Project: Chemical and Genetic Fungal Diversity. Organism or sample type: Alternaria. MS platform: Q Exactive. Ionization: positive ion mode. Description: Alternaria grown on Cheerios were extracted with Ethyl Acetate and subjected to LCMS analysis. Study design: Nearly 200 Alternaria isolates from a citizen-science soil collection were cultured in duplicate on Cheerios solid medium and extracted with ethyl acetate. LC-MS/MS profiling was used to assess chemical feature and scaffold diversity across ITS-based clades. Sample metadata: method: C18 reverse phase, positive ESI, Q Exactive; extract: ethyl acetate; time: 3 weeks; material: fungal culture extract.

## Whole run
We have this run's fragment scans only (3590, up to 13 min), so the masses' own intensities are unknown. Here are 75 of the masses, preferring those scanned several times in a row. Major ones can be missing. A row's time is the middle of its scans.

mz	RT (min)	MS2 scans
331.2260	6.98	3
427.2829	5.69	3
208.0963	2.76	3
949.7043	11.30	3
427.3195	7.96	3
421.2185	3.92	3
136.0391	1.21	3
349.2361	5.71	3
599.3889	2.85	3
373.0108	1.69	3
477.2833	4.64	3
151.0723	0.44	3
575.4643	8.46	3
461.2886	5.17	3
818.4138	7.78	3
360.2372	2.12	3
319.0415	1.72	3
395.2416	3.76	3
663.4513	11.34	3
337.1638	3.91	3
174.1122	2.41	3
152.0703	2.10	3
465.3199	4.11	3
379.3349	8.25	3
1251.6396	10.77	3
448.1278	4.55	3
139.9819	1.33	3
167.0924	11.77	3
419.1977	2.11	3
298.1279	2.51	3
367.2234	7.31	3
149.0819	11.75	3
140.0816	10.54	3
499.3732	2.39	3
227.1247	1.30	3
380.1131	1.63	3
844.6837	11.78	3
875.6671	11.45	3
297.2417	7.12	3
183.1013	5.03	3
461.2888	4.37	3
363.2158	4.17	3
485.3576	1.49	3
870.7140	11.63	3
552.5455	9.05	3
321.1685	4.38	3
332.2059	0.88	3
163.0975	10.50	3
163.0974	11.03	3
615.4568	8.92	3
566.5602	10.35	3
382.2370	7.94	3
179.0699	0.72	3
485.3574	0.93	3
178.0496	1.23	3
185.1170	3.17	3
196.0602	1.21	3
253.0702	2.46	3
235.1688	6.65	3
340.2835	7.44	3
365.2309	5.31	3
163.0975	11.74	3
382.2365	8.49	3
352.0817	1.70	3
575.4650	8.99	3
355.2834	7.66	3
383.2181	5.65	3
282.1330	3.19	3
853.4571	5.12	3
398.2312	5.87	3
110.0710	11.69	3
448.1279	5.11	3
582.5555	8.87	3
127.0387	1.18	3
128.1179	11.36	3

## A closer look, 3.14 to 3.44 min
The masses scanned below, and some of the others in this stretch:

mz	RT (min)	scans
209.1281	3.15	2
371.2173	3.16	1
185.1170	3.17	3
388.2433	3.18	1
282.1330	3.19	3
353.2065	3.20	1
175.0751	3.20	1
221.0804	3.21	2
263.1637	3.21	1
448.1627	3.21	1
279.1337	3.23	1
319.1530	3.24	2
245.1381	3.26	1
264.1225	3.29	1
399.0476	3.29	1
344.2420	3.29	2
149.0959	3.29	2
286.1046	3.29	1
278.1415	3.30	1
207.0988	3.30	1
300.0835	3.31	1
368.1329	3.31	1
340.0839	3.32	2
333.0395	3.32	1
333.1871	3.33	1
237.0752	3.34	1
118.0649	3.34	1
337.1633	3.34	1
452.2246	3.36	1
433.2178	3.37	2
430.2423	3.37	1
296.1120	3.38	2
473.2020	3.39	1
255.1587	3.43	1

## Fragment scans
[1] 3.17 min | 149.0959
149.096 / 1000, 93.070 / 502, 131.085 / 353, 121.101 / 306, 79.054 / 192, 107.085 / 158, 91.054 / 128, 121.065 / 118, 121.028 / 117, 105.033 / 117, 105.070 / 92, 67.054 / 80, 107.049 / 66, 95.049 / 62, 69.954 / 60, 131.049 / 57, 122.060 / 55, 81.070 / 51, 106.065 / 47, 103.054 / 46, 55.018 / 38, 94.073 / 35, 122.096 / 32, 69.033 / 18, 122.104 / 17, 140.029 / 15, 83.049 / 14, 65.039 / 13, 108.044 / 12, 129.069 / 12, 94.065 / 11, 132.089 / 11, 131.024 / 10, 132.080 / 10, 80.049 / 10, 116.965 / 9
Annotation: Ion formula C10H13O+; adduct and structure open. (p = 1.00)

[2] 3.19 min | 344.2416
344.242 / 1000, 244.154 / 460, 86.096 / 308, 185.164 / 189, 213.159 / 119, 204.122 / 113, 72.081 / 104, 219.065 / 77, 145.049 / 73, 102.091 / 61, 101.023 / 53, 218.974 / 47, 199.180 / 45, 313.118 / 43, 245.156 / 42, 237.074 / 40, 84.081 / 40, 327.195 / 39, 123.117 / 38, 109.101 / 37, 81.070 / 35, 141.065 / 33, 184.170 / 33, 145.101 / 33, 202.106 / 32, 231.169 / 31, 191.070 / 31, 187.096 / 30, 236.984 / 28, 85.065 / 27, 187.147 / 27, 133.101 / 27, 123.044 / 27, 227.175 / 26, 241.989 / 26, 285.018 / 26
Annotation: Ion C18H34NO5+, likely [M+H]+ of C18H33NO5; structure open. This scan alone may not settle the call. (p = 0.83)

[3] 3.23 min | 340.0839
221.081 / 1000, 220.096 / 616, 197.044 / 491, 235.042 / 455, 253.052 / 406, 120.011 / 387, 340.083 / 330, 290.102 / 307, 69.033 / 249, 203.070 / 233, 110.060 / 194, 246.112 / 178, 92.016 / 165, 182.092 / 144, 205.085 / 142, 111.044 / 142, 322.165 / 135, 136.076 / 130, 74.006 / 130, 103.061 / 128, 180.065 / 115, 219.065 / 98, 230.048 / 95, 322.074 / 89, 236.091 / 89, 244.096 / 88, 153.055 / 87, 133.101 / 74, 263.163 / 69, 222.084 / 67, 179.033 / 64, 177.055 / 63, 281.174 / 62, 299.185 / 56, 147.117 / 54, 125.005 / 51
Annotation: Ion C15H18NO6S+, likely [M+H]+ of C15H17NO6S; structure open. (p = 0.76)

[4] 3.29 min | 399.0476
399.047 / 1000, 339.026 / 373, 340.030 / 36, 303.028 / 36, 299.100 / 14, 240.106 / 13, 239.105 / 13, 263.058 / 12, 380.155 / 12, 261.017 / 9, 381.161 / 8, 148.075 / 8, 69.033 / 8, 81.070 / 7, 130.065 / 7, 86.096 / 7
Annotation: Neutral losses: C2H4O2 to 339.026. Ion C15H18Cl2N2NaO5+, likely [M+Na]+ of C15H18Cl2N2O5; structure open. This ion alone may not settle the call. (p = 0.71)

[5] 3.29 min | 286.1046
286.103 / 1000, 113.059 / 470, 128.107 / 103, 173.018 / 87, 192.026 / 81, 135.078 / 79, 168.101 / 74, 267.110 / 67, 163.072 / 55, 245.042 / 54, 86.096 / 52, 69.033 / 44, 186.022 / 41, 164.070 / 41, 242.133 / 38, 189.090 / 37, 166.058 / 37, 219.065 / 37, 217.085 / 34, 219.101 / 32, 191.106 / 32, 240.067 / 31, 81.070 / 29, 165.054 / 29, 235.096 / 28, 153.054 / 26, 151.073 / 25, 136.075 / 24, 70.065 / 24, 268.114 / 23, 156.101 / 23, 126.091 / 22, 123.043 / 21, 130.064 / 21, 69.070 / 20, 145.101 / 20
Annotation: Ion formula probably C14H17NNaO4+. (p = 0.85)

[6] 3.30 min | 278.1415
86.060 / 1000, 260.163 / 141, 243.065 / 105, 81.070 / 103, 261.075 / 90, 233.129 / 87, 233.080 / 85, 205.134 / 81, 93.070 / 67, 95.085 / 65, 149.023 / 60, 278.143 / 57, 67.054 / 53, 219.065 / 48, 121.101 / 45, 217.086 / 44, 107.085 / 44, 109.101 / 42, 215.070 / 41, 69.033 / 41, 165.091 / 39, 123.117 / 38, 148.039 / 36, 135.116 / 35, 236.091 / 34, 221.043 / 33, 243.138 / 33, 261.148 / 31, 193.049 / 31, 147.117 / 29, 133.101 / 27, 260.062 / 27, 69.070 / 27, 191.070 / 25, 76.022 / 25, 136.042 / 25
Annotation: By mass alone: 95.085 C7H11+, 93.070 C7H9+, 86.060 C4H8NO+, 81.070 C6H9+, 67.054 C5H7+. Tentative formulas, best first: C12H24NO4S+, score 0.12. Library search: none.

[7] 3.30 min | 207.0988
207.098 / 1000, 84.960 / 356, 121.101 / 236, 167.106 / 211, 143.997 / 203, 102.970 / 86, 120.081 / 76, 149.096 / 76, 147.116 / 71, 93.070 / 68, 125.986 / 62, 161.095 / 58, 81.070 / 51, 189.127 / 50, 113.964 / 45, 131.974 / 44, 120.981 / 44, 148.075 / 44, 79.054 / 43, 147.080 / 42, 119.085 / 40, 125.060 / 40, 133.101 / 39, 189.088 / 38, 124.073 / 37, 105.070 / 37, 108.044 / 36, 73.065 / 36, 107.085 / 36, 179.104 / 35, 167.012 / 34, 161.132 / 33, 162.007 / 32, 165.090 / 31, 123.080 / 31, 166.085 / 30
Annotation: Neutral losses: H2O to 189.088. By mass alone: 161.095 C11H13O+, 148.075 C9H10NO+, 93.070 C7H9+, 81.070 C6H9+, 79.054 C6H7+. Formula: undetermined. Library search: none.

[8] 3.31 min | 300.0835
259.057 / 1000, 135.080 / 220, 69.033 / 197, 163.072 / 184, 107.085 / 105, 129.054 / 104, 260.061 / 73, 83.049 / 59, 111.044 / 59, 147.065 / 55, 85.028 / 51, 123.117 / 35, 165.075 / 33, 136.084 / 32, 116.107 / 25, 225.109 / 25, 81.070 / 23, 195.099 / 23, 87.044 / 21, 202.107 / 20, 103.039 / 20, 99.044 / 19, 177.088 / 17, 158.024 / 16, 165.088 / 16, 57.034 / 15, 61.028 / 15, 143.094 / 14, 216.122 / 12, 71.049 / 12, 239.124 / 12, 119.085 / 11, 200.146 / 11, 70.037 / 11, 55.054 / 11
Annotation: Ion formula probably C14H15NNaO5+. This ion alone may not settle the call. (p = 0.78)

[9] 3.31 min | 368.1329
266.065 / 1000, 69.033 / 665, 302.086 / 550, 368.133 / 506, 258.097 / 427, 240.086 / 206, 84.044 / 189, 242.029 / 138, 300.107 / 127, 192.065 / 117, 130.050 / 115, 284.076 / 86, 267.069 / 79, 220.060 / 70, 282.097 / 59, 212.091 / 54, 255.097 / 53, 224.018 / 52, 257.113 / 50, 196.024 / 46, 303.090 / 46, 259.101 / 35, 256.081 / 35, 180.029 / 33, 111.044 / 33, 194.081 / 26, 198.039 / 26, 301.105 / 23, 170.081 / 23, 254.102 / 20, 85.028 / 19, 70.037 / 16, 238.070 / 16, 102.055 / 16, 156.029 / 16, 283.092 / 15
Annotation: Ion C17H22NO8+, likely [M+H]+ of C17H21NO8; structure open. (p = 0.92)

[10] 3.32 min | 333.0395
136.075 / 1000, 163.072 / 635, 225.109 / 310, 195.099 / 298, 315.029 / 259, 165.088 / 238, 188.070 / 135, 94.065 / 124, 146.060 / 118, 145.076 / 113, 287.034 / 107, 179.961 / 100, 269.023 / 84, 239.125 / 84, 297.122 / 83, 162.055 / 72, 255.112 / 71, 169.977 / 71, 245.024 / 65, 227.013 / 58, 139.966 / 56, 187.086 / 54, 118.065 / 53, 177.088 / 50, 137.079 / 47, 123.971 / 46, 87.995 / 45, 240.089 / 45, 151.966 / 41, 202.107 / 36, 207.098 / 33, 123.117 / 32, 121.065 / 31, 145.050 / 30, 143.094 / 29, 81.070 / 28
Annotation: Neutral losses: H2O to 315.029, CH2O2 to 287.034. By mass alone: 145.076 C9H9N2+, 136.075 C8H10NO+, 118.065 C8H8N+, 94.065 C6H8N+. Commonly read as 136.075 (tyrosine immonium), though other structures fit. Formula: undetermined. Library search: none.

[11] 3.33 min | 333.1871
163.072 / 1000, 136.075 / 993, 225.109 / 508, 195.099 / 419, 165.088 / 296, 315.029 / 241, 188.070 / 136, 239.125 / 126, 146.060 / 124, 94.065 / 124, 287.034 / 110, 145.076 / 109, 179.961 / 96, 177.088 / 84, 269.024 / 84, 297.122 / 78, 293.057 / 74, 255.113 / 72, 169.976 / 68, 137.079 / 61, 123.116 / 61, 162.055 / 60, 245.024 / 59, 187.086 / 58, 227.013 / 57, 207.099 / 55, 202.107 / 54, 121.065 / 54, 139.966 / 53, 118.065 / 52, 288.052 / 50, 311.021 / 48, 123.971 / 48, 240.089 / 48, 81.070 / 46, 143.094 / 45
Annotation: [M+H]+ of C12H24N6O5; a weak lead is COCNc1nc(N(CO)COC)nc(N(COC)COC)n1 or something close to it. This scan alone may not settle the call. (p = 0.50)

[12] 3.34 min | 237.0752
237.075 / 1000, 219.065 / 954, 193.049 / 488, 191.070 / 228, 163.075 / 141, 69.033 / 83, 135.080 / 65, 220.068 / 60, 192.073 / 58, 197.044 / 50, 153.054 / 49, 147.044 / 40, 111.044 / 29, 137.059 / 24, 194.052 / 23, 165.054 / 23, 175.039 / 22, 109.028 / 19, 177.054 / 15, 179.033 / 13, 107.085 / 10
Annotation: Ion formula C12H13O5+; adduct and structure open. (p = 1.00)

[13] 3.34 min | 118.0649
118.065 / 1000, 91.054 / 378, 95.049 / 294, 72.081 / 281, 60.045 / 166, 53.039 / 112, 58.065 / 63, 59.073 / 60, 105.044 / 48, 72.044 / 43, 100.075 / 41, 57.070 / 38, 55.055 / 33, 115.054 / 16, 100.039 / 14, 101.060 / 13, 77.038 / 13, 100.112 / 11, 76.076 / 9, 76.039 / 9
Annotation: Neutral losses: HCN to 91.054. Ion formula probably C8H8N+.

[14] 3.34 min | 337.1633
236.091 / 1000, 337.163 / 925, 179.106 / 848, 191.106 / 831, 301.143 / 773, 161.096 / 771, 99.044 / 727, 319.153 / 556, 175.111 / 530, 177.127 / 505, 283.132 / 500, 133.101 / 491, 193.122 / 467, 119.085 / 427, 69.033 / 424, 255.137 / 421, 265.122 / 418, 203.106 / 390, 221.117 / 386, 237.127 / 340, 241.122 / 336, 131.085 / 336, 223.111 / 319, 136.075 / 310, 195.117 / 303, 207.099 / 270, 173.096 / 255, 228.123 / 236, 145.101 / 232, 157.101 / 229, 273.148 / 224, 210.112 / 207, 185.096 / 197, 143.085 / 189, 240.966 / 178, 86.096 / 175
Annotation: Neutral losses: H2O to 319.153, 2 H2O to 301.143, C6H10O4 to 191.106, C6H10O5 to 175.111. By mass alone: 133.101 C10H13+, 131.085 C10H11+, 119.085 C9H11+, 99.044 C5H7O2+, 69.033 C4H5O+. Formula: undetermined. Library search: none.

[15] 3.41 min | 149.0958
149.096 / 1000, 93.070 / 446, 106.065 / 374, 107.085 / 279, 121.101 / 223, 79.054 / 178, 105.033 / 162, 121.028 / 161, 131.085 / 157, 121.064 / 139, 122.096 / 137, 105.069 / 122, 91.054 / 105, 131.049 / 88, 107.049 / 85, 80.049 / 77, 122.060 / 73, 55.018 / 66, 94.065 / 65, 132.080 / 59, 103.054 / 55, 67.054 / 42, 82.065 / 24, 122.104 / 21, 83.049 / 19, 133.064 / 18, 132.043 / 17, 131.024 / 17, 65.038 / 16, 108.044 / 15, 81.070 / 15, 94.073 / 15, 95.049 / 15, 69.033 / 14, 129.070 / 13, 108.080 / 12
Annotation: Ion formula C10H13O+; adduct and structure open. (p = 1.00)

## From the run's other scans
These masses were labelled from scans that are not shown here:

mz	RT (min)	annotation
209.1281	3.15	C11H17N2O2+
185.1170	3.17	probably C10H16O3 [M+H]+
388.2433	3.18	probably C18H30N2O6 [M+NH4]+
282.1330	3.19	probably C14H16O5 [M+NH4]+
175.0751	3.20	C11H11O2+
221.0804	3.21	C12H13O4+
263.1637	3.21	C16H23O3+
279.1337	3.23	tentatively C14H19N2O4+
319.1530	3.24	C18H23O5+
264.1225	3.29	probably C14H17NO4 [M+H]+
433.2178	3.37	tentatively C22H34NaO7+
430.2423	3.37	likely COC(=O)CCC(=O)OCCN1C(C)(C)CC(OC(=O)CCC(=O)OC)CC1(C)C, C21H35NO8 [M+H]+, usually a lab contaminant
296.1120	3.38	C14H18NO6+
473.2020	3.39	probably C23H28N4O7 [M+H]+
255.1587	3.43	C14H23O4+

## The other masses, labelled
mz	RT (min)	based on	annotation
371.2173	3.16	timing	probably [M+H]+ of the molecule that gives 388.2433 (C18H30N2O6)
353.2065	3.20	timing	probably [M+H-H2O]+ of the molecule that gives 388.2433 (C18H30N2O6)
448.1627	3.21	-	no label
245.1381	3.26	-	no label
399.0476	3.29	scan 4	probably C15H18Cl2N2O5 [M+Na]+
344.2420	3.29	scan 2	probably C18H33NO5 [M+H]+
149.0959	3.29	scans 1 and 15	C10H13O+
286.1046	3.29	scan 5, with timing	probably [M+Na]+ of the molecule that gives 264.1225 (C14H17NO4)
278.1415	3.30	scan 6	no label
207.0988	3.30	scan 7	no label
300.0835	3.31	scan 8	tentatively C14H15NNaO5+
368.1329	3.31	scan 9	probably C17H21NO8 [M+H]+
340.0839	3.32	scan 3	probably C15H17NO6S [M+H]+
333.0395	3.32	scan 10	no label
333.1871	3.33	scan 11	tentatively COCNc1nc(N(CO)COC)nc(N(COC)COC)n1 or an isomer, C12H24N6O5 [M+H]+, usually a lab contaminant
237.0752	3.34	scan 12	C12H13O5+
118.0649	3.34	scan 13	tentatively C8H8N+
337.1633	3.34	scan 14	no label
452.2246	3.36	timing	probably [M+Na]+ of the molecule that gives 430.2423 (C21H35NO8), usually a lab contaminant

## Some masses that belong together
- At 3.18 min, 3 masses probably come from one molecule, C18H30N2O6: 388.2433 [M+NH4]+, 371.2173 [M+H]+ and 353.2065 [M+H-H2O]+.
- At 3.29 min, 2 masses probably come from one molecule, C14H17NO4: 264.1225 [M+H]+ and 286.1046 [M+Na]+.
- At 3.37 min, 2 masses probably come from one molecule, likely COC(=O)CCC(=O)OCCN1C(C)(C)CC(OC(=O)CCC(=O)OC)CC1(C)C (C21H35NO8), usually a lab contaminant: 430.2423 [M+H]+ and 452.2246 [M+Na]+.